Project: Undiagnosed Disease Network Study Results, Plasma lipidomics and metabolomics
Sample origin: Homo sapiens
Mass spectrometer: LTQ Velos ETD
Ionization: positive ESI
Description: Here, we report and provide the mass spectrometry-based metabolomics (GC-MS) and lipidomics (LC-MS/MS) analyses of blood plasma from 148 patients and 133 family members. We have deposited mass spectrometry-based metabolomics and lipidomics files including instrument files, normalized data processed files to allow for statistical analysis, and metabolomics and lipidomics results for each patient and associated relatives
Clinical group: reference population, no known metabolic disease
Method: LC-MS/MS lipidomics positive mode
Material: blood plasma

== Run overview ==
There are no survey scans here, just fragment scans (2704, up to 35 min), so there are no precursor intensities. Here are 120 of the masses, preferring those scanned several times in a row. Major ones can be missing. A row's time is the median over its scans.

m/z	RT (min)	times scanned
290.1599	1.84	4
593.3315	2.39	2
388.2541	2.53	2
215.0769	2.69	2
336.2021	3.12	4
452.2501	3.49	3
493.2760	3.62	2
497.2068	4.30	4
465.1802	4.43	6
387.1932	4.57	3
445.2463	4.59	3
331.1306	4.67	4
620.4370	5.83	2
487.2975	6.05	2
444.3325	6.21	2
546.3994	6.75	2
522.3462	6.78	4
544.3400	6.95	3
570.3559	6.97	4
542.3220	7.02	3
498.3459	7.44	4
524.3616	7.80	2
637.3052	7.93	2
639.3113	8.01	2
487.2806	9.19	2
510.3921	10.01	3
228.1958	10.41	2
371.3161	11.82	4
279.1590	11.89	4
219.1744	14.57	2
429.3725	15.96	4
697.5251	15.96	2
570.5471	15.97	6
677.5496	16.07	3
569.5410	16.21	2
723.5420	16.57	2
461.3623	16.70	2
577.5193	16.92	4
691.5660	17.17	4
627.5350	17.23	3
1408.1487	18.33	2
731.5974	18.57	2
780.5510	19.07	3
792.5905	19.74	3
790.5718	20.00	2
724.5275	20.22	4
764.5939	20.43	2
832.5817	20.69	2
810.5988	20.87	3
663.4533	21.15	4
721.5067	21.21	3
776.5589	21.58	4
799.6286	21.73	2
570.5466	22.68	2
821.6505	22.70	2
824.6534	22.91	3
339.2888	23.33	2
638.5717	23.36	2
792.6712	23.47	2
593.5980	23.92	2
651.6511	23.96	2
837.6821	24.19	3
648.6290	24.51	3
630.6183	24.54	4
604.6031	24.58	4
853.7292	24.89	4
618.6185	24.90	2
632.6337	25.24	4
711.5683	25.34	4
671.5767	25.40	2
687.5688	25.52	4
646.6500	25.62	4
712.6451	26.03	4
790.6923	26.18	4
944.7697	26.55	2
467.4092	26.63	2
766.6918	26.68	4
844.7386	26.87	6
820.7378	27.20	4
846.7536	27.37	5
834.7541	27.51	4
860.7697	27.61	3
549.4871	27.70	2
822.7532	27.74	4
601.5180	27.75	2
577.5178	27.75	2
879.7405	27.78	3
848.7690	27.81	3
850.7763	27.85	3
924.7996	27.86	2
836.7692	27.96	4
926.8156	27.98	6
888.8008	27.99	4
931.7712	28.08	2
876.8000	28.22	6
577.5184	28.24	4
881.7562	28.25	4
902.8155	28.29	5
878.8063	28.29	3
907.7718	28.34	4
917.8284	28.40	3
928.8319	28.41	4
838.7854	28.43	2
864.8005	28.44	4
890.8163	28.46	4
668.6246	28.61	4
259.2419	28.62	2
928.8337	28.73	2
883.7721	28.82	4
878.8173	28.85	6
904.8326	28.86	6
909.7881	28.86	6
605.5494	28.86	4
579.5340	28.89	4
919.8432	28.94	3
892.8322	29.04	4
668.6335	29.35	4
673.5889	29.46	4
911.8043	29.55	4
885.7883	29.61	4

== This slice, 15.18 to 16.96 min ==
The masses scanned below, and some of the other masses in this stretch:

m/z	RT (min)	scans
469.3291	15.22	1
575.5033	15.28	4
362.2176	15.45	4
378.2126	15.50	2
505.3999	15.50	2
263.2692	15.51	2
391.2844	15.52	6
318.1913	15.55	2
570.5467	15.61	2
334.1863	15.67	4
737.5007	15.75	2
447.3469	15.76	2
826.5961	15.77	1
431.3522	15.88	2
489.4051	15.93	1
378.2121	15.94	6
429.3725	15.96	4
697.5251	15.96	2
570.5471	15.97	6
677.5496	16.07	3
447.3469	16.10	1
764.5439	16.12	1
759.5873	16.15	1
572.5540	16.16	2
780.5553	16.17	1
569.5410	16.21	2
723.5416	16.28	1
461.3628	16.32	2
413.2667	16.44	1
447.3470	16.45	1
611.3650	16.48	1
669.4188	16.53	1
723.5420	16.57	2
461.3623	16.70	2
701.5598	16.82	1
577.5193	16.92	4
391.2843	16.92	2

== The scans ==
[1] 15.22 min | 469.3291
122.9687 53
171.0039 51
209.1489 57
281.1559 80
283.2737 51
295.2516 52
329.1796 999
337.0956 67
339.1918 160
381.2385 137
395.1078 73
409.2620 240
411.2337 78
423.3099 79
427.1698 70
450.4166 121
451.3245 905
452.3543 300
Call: Best ion formula, uncertain: C28H46NaO4+. Another ion of the same compound would help confirm this.

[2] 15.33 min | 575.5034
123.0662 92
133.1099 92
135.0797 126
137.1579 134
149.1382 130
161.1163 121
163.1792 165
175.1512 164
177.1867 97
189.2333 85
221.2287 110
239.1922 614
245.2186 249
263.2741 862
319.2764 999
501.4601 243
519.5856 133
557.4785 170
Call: Composition C37H67O4+; not identified further. This scan alone may not settle the call.

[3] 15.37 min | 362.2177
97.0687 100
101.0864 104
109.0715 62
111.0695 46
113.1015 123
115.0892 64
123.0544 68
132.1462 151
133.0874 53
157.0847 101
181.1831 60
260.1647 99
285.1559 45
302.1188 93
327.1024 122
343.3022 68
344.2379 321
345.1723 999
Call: Composition C17H32NO7+; not identified further. This scan alone may not settle the call. Much of the strong signal is not assigned to this ion.

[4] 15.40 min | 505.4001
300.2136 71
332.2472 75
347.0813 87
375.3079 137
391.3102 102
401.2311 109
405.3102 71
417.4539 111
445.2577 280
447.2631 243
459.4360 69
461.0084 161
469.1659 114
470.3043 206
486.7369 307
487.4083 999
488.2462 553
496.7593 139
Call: Best ion formula, uncertain: C30H53N2O4+. This scan alone may not settle the call. Much of the strong signal is not assigned to this ion.

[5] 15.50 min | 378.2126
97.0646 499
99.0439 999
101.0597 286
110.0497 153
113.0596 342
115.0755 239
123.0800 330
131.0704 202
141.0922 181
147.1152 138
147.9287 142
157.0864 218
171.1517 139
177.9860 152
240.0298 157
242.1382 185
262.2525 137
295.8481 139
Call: Best ion formula, uncertain: C17H32NO8+. This spectrum alone may not be enough to confirm it.

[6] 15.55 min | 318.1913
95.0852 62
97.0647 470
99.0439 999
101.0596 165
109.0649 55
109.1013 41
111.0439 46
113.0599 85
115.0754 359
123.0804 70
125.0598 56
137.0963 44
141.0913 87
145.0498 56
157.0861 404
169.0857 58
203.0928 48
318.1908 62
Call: Ion C15H28NO6+, likely [M+NH4]+ of C15H24O6; structure open.
Structure candidates for C15H24O6 [M+NH4]+, most likely first:
0.11 CC=COC1C(C2COC(C)(C)O2)OC2OC(C)(C)OC21
0.89 something else

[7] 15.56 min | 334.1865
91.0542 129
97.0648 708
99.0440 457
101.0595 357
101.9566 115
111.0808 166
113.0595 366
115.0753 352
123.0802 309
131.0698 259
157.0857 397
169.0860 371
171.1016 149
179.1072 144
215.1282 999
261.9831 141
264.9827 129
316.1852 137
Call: Best ion formula, uncertain: C15H28NO7+. This spectrum alone may not be enough to confirm it.

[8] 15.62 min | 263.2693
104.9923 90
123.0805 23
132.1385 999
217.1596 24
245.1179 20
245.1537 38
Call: Best ion formula, uncertain: C14H35N2O2+.

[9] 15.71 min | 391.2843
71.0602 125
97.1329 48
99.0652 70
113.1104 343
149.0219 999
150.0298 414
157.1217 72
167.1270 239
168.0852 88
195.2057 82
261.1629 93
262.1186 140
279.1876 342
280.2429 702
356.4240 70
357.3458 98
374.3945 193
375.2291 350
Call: Best ion formula, uncertain: C24H39O4+. Much of the strong signal is not assigned to this ion.

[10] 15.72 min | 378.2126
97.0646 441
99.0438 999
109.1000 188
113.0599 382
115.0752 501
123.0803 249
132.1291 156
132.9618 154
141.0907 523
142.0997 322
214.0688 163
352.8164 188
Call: Best ion formula, uncertain: C17H32NO8+. This spectrum alone may not be enough to confirm it.

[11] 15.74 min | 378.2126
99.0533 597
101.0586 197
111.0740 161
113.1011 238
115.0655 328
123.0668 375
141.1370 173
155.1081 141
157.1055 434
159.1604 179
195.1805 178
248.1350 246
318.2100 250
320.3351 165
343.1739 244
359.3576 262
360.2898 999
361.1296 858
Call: By mass alone: 159.1604 C7H19N4+, 123.0668 C5H7N4+. No formula scored well. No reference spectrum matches.

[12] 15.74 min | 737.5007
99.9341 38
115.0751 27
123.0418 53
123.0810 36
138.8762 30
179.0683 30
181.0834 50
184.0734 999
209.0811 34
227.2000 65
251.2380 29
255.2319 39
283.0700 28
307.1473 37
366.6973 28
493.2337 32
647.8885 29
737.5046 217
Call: Formula candidates: C36H74NaO13+, score 0.09. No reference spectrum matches.

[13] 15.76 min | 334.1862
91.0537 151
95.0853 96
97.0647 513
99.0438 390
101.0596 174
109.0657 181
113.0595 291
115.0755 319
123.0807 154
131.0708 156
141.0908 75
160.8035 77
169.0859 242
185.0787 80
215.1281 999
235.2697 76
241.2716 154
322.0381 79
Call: Best ion formula, uncertain: C15H28NO7+. This spectrum alone may not be enough to confirm it.

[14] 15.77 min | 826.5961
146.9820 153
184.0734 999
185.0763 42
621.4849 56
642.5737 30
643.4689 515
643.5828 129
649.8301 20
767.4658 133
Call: Probably PC 38:4;O, C46H84NO9P, as [M+H]+.

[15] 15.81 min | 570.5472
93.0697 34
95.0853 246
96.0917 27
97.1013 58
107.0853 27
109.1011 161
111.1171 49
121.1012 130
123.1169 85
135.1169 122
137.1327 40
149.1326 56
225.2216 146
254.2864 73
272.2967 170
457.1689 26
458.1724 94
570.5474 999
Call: By mass alone: 135.1169 C10H15+, 123.1169 C9H15+, 121.1012 C9H13+, 109.1011 C8H13+, 95.0853 C7H11+. No formula scored well. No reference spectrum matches.

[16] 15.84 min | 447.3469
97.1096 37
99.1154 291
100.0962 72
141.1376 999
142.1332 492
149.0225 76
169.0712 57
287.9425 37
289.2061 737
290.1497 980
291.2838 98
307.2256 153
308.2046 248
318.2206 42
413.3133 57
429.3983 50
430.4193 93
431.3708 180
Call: Best ion formula, uncertain: C28H47O4+. Much of the strong signal is not assigned to this ion.

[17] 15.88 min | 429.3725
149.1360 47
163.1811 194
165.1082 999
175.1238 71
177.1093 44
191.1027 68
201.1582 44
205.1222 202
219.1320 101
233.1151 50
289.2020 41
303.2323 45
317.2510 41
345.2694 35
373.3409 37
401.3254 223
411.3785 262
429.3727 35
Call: Composition C29H49O2+; not identified further. This scan alone may not settle the call. Much of the strong signal is not assigned to this ion.

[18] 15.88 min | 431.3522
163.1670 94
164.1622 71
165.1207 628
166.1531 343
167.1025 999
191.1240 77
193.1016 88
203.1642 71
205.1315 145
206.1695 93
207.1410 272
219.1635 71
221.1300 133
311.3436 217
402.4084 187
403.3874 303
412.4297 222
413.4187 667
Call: Composition C28H47O3+; not identified further. This scan alone may not settle the call. Much of the strong signal is not assigned to this ion.

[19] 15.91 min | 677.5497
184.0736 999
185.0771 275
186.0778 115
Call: Best ion formula, uncertain: C37H76N2O6P+. The selected precursor is its M+2 isotope peak.

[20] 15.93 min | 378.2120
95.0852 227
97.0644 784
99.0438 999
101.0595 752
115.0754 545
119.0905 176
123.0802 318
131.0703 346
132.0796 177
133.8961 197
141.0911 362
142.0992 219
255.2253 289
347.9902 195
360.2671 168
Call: Best ion formula, uncertain: C17H32NO8+. This spectrum alone may not be enough to confirm it.

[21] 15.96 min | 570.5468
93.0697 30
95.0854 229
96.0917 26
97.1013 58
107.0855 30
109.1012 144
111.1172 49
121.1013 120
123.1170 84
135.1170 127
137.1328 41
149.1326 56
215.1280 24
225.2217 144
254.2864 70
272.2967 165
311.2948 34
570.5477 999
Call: By mass alone: 135.1170 C10H15+, 123.1170 C9H15+, 121.1013 C9H13+, 109.1012 C8H13+, 95.0854 C7H11+. No formula scored well. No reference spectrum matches.

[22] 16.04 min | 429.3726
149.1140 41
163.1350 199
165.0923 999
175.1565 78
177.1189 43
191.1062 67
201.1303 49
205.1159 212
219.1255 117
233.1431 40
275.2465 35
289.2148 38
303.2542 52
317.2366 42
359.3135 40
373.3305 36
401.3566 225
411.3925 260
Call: Composition C29H49O2+; not identified further. This scan alone may not settle the call. Much of the strong signal is not assigned to this ion.

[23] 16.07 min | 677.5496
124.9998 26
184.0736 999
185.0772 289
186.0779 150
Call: Best ion formula, uncertain: C37H76N2O6P+. The selected precursor is its M+2 isotope peak.

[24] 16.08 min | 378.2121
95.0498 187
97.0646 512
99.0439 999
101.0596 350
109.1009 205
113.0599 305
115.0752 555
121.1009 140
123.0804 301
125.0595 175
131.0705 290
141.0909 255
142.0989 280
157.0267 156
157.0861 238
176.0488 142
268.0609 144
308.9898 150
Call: Best ion formula, uncertain: C17H32NO8+. This scan alone may not settle the call.

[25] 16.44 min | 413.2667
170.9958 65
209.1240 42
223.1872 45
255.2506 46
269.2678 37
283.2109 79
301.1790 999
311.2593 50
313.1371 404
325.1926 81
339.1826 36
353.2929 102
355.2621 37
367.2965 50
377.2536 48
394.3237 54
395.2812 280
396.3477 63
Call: Best ion formula, uncertain: C24H38NaO4+.

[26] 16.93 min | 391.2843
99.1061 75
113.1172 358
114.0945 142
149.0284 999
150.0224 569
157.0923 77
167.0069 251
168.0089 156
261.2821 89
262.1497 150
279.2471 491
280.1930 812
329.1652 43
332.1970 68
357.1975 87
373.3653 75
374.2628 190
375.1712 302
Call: Best ion formula, uncertain: C24H39O4+. Much of the strong signal is not assigned to this ion.

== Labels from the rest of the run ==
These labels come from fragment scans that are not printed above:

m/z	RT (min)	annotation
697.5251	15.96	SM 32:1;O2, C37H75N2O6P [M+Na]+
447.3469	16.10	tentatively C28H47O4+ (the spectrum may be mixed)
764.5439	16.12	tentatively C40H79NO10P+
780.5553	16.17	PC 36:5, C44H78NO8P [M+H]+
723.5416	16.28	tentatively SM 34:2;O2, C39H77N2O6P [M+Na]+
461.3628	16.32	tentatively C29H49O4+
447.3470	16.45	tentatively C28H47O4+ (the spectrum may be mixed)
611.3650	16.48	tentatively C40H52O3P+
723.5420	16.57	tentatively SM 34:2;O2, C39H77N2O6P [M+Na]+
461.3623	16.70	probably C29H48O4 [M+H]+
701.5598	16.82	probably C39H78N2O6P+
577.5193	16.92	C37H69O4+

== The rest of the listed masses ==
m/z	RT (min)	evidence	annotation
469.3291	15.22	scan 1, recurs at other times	tentatively C28H46NaO4+ (perhaps background, or a peak's tail)
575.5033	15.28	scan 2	probably C37H67O4+
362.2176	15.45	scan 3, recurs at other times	probably C17H32NO7+ (the spectrum may be mixed) (perhaps background, or a peak's tail)
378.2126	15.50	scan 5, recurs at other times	tentatively C17H32NO8+ (perhaps background, or a peak's tail)
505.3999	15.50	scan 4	tentatively C30H53N2O4+ (the spectrum may be mixed)
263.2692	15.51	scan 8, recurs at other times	tentatively C14H35N2O2+ (perhaps background, or a peak's tail)
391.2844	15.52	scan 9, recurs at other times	tentatively C24H39O4+ (the spectrum may be mixed) (perhaps background, or a peak's tail)
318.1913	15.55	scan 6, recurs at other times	probably C15H24O6 [M+NH4]+ (perhaps background, or a peak's tail)
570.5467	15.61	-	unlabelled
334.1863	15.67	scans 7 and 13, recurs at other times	tentatively C15H28NO7+ (perhaps background, or a peak's tail)
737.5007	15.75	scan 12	unlabelled
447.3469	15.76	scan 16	tentatively C28H47O4+ (the spectrum may be mixed)
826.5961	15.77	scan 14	likely PC 38:4;O, C46H84NO9P [M+H]+
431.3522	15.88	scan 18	probably C28H47O3+ (the spectrum may be mixed)
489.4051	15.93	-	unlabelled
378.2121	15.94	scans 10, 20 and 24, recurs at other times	tentatively C17H32NO8+ (perhaps background, or a peak's tail)
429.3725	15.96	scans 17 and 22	probably C29H49O2+ (the spectrum may be mixed)
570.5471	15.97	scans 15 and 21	unlabelled
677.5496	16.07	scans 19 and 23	perhaps an isotope peak of C37H76N2O6P+
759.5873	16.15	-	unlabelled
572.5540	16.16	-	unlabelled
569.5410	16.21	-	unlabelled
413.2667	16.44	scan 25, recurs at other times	tentatively C24H38NaO4+ (perhaps background, or a peak's tail)
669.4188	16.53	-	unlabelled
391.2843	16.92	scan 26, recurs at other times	tentatively C24H39O4+ (the spectrum may be mixed) (perhaps background, or a peak's tail)